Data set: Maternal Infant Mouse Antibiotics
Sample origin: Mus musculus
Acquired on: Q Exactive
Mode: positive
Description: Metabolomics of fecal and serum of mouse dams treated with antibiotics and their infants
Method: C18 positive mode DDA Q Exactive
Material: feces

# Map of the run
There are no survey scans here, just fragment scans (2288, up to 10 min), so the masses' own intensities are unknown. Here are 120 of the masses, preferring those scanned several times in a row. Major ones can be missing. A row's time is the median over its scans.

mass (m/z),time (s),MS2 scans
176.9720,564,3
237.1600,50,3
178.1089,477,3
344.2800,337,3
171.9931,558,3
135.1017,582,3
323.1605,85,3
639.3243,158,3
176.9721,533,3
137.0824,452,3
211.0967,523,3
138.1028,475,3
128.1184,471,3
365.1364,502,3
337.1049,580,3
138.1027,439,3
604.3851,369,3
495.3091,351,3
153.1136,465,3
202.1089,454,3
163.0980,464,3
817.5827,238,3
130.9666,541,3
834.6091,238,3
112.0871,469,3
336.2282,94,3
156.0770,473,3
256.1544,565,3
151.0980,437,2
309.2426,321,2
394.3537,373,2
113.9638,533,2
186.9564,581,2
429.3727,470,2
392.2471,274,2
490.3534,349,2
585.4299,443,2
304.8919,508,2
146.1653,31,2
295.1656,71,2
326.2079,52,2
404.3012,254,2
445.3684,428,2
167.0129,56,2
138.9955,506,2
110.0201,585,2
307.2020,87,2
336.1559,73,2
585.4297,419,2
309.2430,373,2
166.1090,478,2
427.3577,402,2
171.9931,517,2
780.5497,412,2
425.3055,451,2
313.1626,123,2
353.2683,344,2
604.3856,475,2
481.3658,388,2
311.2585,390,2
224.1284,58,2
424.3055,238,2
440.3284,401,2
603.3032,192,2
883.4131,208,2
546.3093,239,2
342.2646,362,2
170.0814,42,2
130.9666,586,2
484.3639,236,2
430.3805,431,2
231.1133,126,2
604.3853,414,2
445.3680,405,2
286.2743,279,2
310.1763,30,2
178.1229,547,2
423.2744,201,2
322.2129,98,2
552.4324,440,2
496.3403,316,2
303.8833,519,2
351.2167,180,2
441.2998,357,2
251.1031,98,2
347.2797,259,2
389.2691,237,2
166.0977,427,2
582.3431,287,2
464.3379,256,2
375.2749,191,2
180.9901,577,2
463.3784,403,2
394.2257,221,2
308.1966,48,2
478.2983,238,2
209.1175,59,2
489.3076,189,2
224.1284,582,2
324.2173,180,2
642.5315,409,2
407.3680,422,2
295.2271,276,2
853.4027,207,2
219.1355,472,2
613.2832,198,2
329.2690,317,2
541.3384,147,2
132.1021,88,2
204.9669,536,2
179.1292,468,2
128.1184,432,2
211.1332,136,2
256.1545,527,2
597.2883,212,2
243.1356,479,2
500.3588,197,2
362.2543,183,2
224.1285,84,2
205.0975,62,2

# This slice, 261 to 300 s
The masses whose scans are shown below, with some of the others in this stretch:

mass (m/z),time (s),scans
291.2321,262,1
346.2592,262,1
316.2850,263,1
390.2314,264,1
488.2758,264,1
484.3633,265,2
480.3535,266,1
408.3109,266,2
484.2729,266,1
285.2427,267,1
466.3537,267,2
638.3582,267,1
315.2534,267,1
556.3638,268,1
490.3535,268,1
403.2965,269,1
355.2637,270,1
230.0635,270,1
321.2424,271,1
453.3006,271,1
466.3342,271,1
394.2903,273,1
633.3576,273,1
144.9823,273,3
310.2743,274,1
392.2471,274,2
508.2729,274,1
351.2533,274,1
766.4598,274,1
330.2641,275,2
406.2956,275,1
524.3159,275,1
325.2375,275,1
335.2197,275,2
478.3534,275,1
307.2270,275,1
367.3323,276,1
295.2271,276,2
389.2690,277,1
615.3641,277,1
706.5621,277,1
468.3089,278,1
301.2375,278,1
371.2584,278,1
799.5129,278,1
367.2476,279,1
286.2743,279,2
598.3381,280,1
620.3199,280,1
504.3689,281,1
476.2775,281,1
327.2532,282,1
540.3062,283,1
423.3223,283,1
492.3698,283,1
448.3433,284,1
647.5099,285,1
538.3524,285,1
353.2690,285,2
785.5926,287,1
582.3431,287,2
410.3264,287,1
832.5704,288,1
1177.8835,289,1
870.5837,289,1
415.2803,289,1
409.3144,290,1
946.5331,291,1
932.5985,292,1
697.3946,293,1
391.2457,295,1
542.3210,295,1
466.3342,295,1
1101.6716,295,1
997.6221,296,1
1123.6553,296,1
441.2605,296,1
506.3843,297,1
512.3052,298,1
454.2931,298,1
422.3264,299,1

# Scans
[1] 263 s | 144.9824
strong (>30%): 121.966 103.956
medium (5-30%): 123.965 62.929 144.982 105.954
Likely inorganic or metal-containing ion. Estimated probability 0.80.

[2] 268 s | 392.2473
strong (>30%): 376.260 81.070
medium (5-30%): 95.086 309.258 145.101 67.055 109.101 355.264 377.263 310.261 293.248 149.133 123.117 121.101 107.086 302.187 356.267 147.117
Best ion formula, uncertain: C19H38NO5S+. This scan alone may not settle the call.

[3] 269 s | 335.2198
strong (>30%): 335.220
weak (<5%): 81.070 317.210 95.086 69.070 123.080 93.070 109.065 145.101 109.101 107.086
Best ion formula, uncertain: C18H32NaO4+. Estimated probability 0.70.
Assigned peaks: 69.070 C5H9+; 81.070 C6H9+; 93.070 C7H9+; 95.086 C7H11+; 107.086 C8H11+; 109.065 C7H9O+; 109.101 C8H13+; 123.080 C8H11O+; 145.101 C11H13+; 317.210 C18H30NaO3+ (loss of H2O); 335.220 C18H32NaO4+ (precursor)

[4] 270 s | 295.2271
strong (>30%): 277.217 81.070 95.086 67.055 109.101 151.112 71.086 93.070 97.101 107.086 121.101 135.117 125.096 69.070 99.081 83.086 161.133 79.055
The ion is C18H31O3+. Estimated probability 1.00.
Assigned peaks: 67.055 C5H7+; 69.070 C5H9+; 71.086 C5H11+; 79.055 C6H7+; 81.070 C6H9+; 83.086 C6H11+; 93.070 C7H9+; 95.086 C7H11+; 97.101 C7H13+; 99.081 C6H11O+; 107.086 C8H11+; 109.101 C8H13+; 125.096 C8H13O+; 151.112 C10H15O+; 161.133 C12H17+; 277.217 C18H29O2+ (loss of H2O)

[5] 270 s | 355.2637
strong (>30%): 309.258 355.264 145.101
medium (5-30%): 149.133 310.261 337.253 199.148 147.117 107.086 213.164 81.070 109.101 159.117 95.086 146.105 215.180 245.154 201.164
The ion is C24H35O2+. Estimated probability 1.00. Likely class: Steroids and steroid derivatives.
Assigned peaks: 81.070 C6H9+; 95.086 C7H11+; 107.086 C8H11+; 109.101 C8H13+; 145.101 C11H13+; 147.117 C11H15+; 149.133 C11H17+; 159.117 C12H15+; 199.148 C15H19+; 201.164 C15H21+; 213.164 C16H21+; 215.180 C16H23+; 245.154 C16H21O2+; 309.258 C23H33+ (loss of CH2O2); 337.253 C24H33O+ (loss of H2O); 355.264 C24H35O2+ (precursor)

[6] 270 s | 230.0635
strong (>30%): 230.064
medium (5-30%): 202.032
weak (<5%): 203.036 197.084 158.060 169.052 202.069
Likely formula C13H11NOS ([M+H]+, ion C13H12NOS+). Estimated probability 0.91.
Chance of each structure for C13H11NOS [M+H]+: CCN1C(=O)c2cccc3c(S)ccc1c23 (in silico) (13%); other (87%)
Assigned peaks: 158.060 C10H8NO+ (loss of C3H4S); 202.032 C11H8NOS+ (loss of C2H4); 202.069 C12H12NS+ (loss of CO); 230.064 C13H12NOS+ (precursor)

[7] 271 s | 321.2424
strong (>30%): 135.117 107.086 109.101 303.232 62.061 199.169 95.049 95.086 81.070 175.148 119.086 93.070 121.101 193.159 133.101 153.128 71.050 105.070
Likely formula C20H32O3 ([M+H]+, ion C20H33O3+). Estimated probability 0.76.
Assigned peaks: 71.050 C4H7O+; 81.070 C6H9+; 93.070 C7H9+; 95.049 C6H7O+; 95.086 C7H11+; 105.070 C8H9+; 107.086 C8H11+; 109.101 C8H13+; 119.086 C9H11+; 153.128 C10H17O+; 175.148 C13H19+; 193.159 C13H21O+; 199.169 C12H23O2+; 303.232 C20H31O2+ (loss of H2O)

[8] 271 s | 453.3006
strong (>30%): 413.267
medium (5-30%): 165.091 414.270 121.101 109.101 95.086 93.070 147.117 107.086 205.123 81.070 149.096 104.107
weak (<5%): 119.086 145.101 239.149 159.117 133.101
Best ion formula, uncertain: C29H41O4+.

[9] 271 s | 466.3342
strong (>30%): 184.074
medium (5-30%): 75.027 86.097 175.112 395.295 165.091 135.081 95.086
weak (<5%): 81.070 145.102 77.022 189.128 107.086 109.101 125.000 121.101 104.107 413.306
By mass alone: 165.091 C10H13O2+, 135.081 C9H11O+, 95.086 C7H11+, 86.097 C5H12N+. No confident formula. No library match.

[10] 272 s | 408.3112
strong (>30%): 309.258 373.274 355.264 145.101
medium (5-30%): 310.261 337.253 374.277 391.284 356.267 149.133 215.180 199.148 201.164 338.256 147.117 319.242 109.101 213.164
C24H38O4, [M+NH4]+: 12-Ketolithocholic acid or an isomer (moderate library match). CC(CCC(=O)O)C1CCC2C3CCC4CC(O)CCC4(C)C3CC(=O)C12C.
Assigned peaks: 109.101 C8H13+; 145.101 C11H13+; 147.117 C11H15+; 149.133 C11H17+; 199.148 C15H19+; 201.164 C15H21+; 213.164 C16H21+; 215.180 C16H23+; 309.258 C23H33+; 337.253 C24H33O+; 355.264 C24H35O2+ (loss of 2 H2O + NH3); 373.274 C24H37O3+ (loss of H2O + NH3); 391.284 C24H39O4+ (loss of NH3)

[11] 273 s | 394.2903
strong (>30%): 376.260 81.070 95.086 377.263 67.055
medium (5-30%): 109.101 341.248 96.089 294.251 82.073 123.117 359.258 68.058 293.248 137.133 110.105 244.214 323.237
By mass alone: 137.133 C10H17+, 123.117 C9H15+, 109.101 C8H13+, 95.086 C7H11+, 81.070 C6H9+, 67.055 C5H7+. No confident formula. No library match.

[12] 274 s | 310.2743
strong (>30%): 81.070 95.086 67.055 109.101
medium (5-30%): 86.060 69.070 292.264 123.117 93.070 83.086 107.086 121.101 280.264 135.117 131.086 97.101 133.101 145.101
The ion is C19H36NO2+. Estimated probability 1.00.
Assigned peaks: 67.055 C5H7+; 69.070 C5H9+; 81.070 C6H9+; 83.086 C6H11+; 93.070 C7H9+; 95.086 C7H11+; 97.101 C7H13+; 107.086 C8H11+; 109.101 C8H13+; 123.117 C9H15+; 131.086 C10H11+; 145.101 C11H13+; 280.264 C18H34NO+ (loss of CH2O); 292.264 C19H34NO+ (loss of H2O)

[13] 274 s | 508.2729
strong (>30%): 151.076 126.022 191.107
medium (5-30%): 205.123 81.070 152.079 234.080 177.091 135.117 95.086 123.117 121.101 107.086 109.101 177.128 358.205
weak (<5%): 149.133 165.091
Likely formula C27H41NO6S ([M+H]+, ion C27H42NO6S+). Estimated probability 0.91.
Chance of each structure for C27H41NO6S [M+H]+: CC(=CCCC1(C)CCc2cc(O)c(C)c(C)c2O1)CCC=C(C)CCC(=O)NCCS(=O)(=O)O (in silico) (21%); other (79%)
Assigned peaks: 81.070 C6H9+; 95.086 C7H11+; 107.086 C8H11+; 109.101 C8H13+; 123.117 C9H15+; 126.022 C2H8NO3S+; 149.133 C11H17+; 151.076 C9H11O2+; 165.091 C10H13O2+; 177.091 C11H13O2+; 177.128 C12H17O+; 191.107 C12H15O2+; 205.123 C13H17O2+; 234.080 C9H16NO4S+; 358.205 C18H32NO4S+

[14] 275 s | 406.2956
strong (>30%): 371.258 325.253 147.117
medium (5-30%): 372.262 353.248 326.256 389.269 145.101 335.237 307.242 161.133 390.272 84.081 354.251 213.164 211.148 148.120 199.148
Likely formula C24H36O4 ([M+NH4]+, ion C24H40NO4+). Estimated probability 0.98. Likely class: Steroids and steroid derivatives.
Chance of each structure for C24H36O4 [M+NH4]+: 3,12-Diketocholanic acid, CC(CCC(=O)O)C1CCC2C3CCC4CC(=O)CCC4(C)C3CC(=O)C12C (45%); 3,7-Diketocholanic acid, CC(CCC(=O)O)C1CCC2C3C(=O)CC4CC(=O)CCC4(C)C3CCC12C (7%); other (48%)
Assigned peaks: 145.101 C11H13+; 147.117 C11H15+; 161.133 C12H17+; 199.148 C15H19+; 211.148 C16H19+; 213.164 C16H21+; 307.242 C23H31+; 325.253 C23H33O+; 335.237 C24H31O+; 353.248 C24H33O2+ (loss of 2 H2O + NH3); 371.258 C24H35O3+ (loss of H2O + NH3); 389.269 C24H37O4+ (loss of NH3)

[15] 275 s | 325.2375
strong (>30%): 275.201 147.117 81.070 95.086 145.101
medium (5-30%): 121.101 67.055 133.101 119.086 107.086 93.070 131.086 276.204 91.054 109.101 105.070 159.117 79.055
The ion is C19H33O4+. Estimated probability 1.00.
Assigned peaks: 67.055 C5H7+; 79.055 C6H7+; 81.070 C6H9+; 91.054 C7H7+; 93.070 C7H9+; 95.086 C7H11+; 105.070 C8H9+; 107.086 C8H11+; 109.101 C8H13+; 119.086 C9H11+; 131.086 C10H11+; 145.101 C11H13+; 147.117 C11H15+; 159.117 C12H15+; 275.201 C18H27O2+

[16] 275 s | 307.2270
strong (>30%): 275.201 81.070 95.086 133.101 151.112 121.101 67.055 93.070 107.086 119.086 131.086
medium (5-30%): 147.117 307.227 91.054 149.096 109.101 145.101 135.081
The ion is C19H31O3+. Estimated probability 1.00.
Chance of each structure for C19H30O3 [M+H]+: CCC=CCC1C(=O)C=CC1CCCCCCCC(=O)OC (10%); other (90%)
Assigned peaks: 67.055 C5H7+; 81.070 C6H9+; 91.054 C7H7+; 93.070 C7H9+; 95.086 C7H11+; 107.086 C8H11+; 109.101 C8H13+; 119.086 C9H11+; 131.086 C10H11+; 135.081 C9H11O+; 145.101 C11H13+; 147.117 C11H15+; 149.096 C10H13O+; 151.112 C10H15O+; 275.201 C18H27O2+ (loss of CH4O); 307.227 C19H31O3+ (precursor)

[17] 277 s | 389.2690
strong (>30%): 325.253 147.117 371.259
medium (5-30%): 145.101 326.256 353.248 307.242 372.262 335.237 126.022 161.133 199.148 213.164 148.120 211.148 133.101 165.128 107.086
Appears at about the same time as scan 14, and together they fit one molecule, C24H36O4, as [M+NH4]+ there and [M+H]+ here. That would make the ion C24H37O4+.
Assigned peaks: 107.086 C8H11+; 145.101 C11H13+; 147.117 C11H15+; 161.133 C12H17+; 165.128 C11H17O+; 199.148 C15H19+; 211.148 C16H19+; 213.164 C16H21+; 307.242 C23H31+; 325.253 C23H33O+ (loss of CH2O2 + H2O); 335.237 C24H31O+ (loss of 3 H2O); 353.248 C24H33O2+ (loss of 2 H2O); 371.259 C24H35O3+ (loss of H2O)

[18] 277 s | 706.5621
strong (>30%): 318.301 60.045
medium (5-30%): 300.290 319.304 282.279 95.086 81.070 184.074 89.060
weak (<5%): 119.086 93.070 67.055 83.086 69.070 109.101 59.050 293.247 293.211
Ion C42H76NO7+; neutral C42H75NO7, RDBE 6; structure open.
Assigned peaks: 60.045 C2H6NO+; 67.055 C5H7+; 81.070 C6H9+; 93.070 C7H9+; 95.086 C7H11+; 119.086 C9H11+; 282.279 C18H36NO+; 300.290 C18H38NO2+; 318.301 C18H40NO3+

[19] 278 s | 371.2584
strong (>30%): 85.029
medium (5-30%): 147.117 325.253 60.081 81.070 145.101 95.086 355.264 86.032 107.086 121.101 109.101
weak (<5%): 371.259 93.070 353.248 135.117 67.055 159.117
Elutes with scan 14, and the two masses fit one molecule, C24H36O4, as [M+NH4]+ there and [M+H-H2O]+ here. So this ion is probably C24H35O3+.
Assigned peaks: 81.070 C6H9+; 85.029 C4H5O2+; 93.070 C7H9+; 95.086 C7H11+; 107.086 C8H11+; 109.101 C8H13+; 145.101 C11H13+; 147.117 C11H15+; 325.253 C23H33O+ (loss of CH2O2); 371.259 C24H35O3+ (precursor)

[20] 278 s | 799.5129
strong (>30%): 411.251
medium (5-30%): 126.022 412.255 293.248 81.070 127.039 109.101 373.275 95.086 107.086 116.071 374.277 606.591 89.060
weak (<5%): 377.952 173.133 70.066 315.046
Appears at about the same time as scan 14, and together they fit one molecule, C24H36O4, as [M+NH4]+ there and [2M+Na]+ here. The ion is then C48H72NaO8+.
Assigned peaks: 81.070 C6H9+; 95.086 C7H11+; 107.086 C8H11+; 109.101 C8H13+; 127.039 C6H7O3+; 173.133 C13H17+; 293.248 C19H33O2+; 373.275 C24H37O3+; 411.251 C24H36NaO4+

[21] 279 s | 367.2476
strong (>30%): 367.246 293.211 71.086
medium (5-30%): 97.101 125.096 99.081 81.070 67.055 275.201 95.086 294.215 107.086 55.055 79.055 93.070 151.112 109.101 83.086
The ion is C21H35O5+. Estimated probability 0.96.
Assigned peaks: 55.055 C4H7+; 67.055 C5H7+; 71.086 C5H11+; 79.055 C6H7+; 81.070 C6H9+; 83.086 C6H11+; 93.070 C7H9+; 95.086 C7H11+; 97.101 C7H13+; 99.081 C6H11O+; 107.086 C8H11+; 109.101 C8H13+; 125.096 C8H13O+; 151.112 C10H15O+; 275.201 C18H27O2+ (loss of C3H8O3); 293.211 C18H29O3+ (loss of C3H6O2); 367.246 C21H35O5+ (precursor)

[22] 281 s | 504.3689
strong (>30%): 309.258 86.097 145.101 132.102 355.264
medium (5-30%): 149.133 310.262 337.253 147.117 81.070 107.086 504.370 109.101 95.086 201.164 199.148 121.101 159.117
The ion is C30H50NO5+. Estimated probability 1.00. Likely class: Steroids and steroid derivatives.
Assigned peaks: 81.070 C6H9+; 86.097 C5H12N+; 95.086 C7H11+; 107.086 C8H11+; 109.101 C8H13+; 132.102 C6H14NO2+; 145.101 C11H13+; 147.117 C11H15+; 149.133 C11H17+; 159.117 C12H15+; 199.148 C15H19+; 201.164 C15H21+; 309.258 C23H33+; 355.264 C24H35O2+; 504.370 C30H50NO5+ (precursor)

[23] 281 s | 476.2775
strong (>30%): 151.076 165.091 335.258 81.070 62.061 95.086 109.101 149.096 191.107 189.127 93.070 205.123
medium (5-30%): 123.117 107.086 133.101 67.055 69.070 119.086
LPE 18:3, C23H42NO7P, [M+H]+; lysophosphatidylethanolamine by its class-specific fragments. The chain is known only by its carbons and double bonds.
Assigned peaks: 62.061 C2H8NO+; 67.055 C5H7+; 69.070 C5H9+; 81.070 C6H9+; 93.070 C7H9+; 95.086 C7H11+; 107.086 C8H11+; 109.101 C8H13+; 119.086 C9H11+; 123.117 C9H15+; 149.096 C10H13O+; 151.076 C9H11O2+; 165.091 C10H13O2+; 189.127 C13H17O+; 191.107 C12H15O2+; 205.123 C13H17O2+; 335.258 C21H35O3+

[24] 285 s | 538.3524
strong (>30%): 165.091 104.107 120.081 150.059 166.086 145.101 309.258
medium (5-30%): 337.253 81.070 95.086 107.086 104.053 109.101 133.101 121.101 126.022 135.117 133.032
Best ion formula, uncertain: C26H53NO8P+. This ion alone may not settle the call. Estimated probability 0.65.
Assigned peaks: 81.070 C6H9+; 95.086 C7H11+; 104.107 C5H14NO+; 107.086 C8H11+; 109.101 C8H13+; 120.081 C8H10N+; 145.101 C11H13+; 165.091 C10H13O2+; 166.086 C9H12NO2+; 309.258 C23H33+

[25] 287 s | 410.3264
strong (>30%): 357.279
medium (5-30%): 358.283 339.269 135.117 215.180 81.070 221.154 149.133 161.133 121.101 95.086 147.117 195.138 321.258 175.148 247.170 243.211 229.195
Neutral formula C24H40O4 ([M+NH4]+); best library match Deoxycholic acid, SMILES C1(C(C)CCC(=O)O)CCC2C3CCC4CC(O)CCC4(C)C3CC(O)C12C. Alternative with the same formula: ChenoDeoxyCholic acid (CC(CCC(=O)O)C1CCC2C3C(O)CC4CC(O)CCC4(C)C3CCC12C). Class: Lipids and lipid-like molecules / Steroids and steroid derivatives.
Assigned peaks: 81.070 C6H9+; 95.086 C7H11+; 147.117 C11H15+; 149.133 C11H17+; 161.133 C12H17+; 175.148 C13H19+; 195.138 C12H19O2+; 215.180 C16H23+; 221.154 C14H21O2+; 321.258 C24H33+; 339.269 C24H35O+; 357.279 C24H37O2+ (loss of 2 H2O + NH3)

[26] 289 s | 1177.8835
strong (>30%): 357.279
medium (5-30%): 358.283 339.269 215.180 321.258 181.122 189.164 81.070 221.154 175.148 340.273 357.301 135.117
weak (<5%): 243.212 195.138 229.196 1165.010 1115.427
By mass alone: 81.070 C6H9+. No confident formula. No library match.

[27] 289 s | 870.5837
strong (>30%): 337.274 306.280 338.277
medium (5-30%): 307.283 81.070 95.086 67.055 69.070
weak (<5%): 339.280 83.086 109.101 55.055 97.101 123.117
By mass alone: 95.086 C7H11+, 81.070 C6H9+, 69.070 C5H9+, 67.055 C5H7+. No confident formula. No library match.

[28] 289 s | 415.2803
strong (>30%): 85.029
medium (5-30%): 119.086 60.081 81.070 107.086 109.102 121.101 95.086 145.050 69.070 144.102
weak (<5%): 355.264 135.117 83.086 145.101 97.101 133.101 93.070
Comes out with scan 25, and the two masses fit one molecule, C24H40O4, as [M+NH4]+ there and [M+Na]+ here. From this scan alone: Candidate ion formulas, none certain: C21H39N2O6+, score 0.57. The first would be C21H38N2O6 as [M+H]+. Under C21H39N2O6+: assigned product ions: 145.101 C11H13+, 145.050 C6H9O4+, 144.102 C7H14NO2+, 119.086 C9H11+, 109.102 C8H13+, 107.086 C8H11+, 97.101 C7H13+, 95.086 C7H11+, 85.029 C4H5O2+, 83.086 C6H11+, 81.070 C6H9+, 69.070 C5H9+, 60.081 C3H10N+. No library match.

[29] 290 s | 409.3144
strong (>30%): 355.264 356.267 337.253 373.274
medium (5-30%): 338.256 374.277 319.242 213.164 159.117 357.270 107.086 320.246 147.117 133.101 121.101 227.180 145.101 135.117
Tentatively 7alpha-hydroxy-3-oxo-5beta-cholan-24-oate, CC(CCC(=O)O)C1CCC2C3C(O)CC4CC(=O)CCC4(C)C3CCC12C or a related isomer (C24H38O4, [M+NH4]+). Estimated probability 0.64. Likely class: Steroids and steroid derivatives. The selected precursor is its M+1 isotope peak.

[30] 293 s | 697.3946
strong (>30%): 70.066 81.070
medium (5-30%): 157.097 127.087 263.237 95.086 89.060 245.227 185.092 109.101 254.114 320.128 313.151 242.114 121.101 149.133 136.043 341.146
Best ion formula, uncertain: C33H57N6O8S+. This ion alone may not settle the call. Estimated probability 0.70.
Assigned peaks: 70.066 C4H8N+; 81.070 C6H9+; 95.086 C7H11+; 109.101 C8H13+; 127.087 C6H11N2O+; 136.043 C4H10NO2S+; 149.133 C11H17+; 157.097 C7H13N2O2+; 185.092 C8H13N2O3+; 242.114 C10H16N3O4+; 245.227 C18H29+; 254.114 C11H16N3O4+; 263.237 C18H31O+; 313.151 C13H21N4O5+; 341.146 C14H21N4O6+

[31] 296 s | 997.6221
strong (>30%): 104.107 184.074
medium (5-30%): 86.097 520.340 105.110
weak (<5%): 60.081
By mass alone: 104.107 C5H14NO+, 86.097 C5H12N+. Commonly read as 104.107 (choline), though other structures fit. No confident formula. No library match.

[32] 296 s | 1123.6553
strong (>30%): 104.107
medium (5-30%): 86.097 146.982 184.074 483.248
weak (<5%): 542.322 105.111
By mass alone: 104.107 C5H14NO+, 86.097 C5H12N+. Commonly read as 104.107 (choline), though other structures fit. No confident formula. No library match.

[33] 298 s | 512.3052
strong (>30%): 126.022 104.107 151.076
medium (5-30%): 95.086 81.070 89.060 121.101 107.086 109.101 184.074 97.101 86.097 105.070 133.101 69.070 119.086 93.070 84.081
Likely formula C27H45NO6S ([M+H]+, ion C27H46NO6S+). Estimated probability 0.77.
Chance of each structure for C27H45NO6S [M+H]+: Cc1c(O)cc2c(c1C)OC(C)(CCCC(C)CCCC(C)CCC(=O)NCCS(=O)(=O)O)CC2 (in silico) (9%); CC(C1CC1C(=O)NCCS(=O)(=O)O)C1CCC2C3C(O)CC4CC(O)CCC4(C)C3CCC12C (3%); other (88%)
Assigned peaks: 69.070 C5H9+; 81.070 C6H9+; 84.081 C5H10N+; 86.097 C5H12N+; 93.070 C7H9+; 95.086 C7H11+; 97.101 C7H13+; 104.107 C5H14NO+; 105.070 C8H9+; 107.086 C8H11+; 109.101 C8H13+; 119.086 C9H11+; 126.022 C2H8NO3S+; 151.076 C9H11O2+

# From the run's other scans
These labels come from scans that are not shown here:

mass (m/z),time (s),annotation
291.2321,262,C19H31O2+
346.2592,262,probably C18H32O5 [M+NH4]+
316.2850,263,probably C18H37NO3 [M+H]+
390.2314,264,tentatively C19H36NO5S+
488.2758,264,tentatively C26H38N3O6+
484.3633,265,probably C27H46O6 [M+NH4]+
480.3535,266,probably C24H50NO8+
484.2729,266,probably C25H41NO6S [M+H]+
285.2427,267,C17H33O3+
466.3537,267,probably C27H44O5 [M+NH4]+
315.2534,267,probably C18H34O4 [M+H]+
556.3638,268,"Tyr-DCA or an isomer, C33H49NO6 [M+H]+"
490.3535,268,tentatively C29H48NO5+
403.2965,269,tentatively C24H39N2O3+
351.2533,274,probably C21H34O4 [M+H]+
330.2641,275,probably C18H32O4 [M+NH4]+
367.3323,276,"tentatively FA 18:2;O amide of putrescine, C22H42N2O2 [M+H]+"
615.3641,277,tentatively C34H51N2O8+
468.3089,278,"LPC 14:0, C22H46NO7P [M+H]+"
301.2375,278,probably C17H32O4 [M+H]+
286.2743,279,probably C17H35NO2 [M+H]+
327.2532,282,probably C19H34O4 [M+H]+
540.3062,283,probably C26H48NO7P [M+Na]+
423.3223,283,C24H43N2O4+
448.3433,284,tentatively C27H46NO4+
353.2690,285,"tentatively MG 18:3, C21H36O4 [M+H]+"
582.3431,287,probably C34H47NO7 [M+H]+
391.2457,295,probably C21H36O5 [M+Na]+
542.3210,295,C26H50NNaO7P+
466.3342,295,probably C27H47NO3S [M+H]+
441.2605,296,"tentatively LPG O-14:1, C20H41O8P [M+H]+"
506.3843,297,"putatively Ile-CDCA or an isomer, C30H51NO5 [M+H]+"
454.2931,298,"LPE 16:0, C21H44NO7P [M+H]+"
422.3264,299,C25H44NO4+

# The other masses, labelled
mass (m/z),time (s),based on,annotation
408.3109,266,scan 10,"tentatively 12-Ketolithocholic acid or an isomer, C24H38O4 [M+NH4]+"
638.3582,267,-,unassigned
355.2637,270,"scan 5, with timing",probably [M+H-2H2O]+ of the molecule that gives 408.3109 (tentatively 12-Ketolithocholic acid or an isomer)
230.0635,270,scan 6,probably C13H11NOS [M+H]+
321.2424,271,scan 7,probably C20H32O3 [M+H]+
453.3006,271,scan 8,tentatively C29H41O4+
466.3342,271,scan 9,unassigned
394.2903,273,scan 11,unassigned
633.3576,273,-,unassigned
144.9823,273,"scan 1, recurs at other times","probably an inorganic or metal-containing ion (perhaps background, or a peak's tail)"
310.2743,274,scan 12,C19H36NO2+
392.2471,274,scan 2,tentatively C19H38NO5S+
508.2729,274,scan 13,probably C27H41NO6S [M+H]+
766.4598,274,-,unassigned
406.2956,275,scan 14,probably C24H36O4 [M+NH4]+
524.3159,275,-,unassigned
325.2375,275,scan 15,C19H33O4+
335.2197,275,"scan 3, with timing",probably [M+Na]+ of the molecule that gives 330.2641 (C18H32O4)
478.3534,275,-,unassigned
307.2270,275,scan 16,C19H31O3+
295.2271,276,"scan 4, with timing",probably [M+H-H2O]+ of the molecule that gives 330.2641 (C18H32O4)
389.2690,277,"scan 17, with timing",probably [M+H]+ of the molecule that gives 406.2956 (C24H36O4)
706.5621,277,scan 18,C42H76NO7+
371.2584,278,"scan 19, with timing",probably [M+H-H2O]+ of the molecule that gives 406.2956 (C24H36O4)
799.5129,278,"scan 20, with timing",probably [2M+Na]+ of the molecule that gives 406.2956 (C24H36O4)
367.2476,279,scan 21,C21H35O5+
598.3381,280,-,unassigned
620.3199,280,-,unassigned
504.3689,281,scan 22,C30H50NO5+
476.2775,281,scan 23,"LPE 18:3, C23H42NO7P [M+H]+"
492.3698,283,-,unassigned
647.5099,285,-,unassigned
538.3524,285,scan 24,tentatively C26H53NO8P+
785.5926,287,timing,probably [2M+H]+ of the molecule that gives 410.3264 (putatively Deoxycholic acid or an isomer)
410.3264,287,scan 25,"putatively Deoxycholic acid or an isomer, C24H40O4 [M+NH4]+"
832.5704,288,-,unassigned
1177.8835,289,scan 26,unassigned
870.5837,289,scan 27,unassigned
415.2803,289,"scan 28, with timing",probably [M+Na]+ of the molecule that gives 410.3264 (putatively Deoxycholic acid or an isomer)
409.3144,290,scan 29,perhaps an isotope peak of C24H42NO4+
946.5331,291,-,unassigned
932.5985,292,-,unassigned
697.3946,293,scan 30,tentatively C33H57N6O8S+
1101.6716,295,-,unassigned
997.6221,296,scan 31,unassigned
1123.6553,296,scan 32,unassigned
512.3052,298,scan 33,probably C27H45NO6S [M+H]+

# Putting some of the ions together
- At 266 s, 2 masses probably come from one molecule, tentatively 12-Ketolithocholic acid or an isomer (C24H38O4): 408.3109 [M+NH4]+ and 355.2637 [M+H-2H2O]+.
- At 275 s, 3 masses probably come from one molecule, C18H32O4: 330.2641 [M+NH4]+, 335.2197 [M+Na]+ and 295.2271 [M+H-H2O]+.
- At 275 s, 4 masses probably come from one molecule, C24H36O4: 406.2956 [M+NH4]+, 389.2690 [M+H]+, 371.2584 [M+H-H2O]+ and 799.5129 [2M+Na]+.
- At 287 s, 3 masses probably come from one molecule, putatively Deoxycholic acid or an isomer (C24H40O4): 410.3264 [M+NH4]+, 415.2803 [M+Na]+ and 785.5926 [2M+H]+.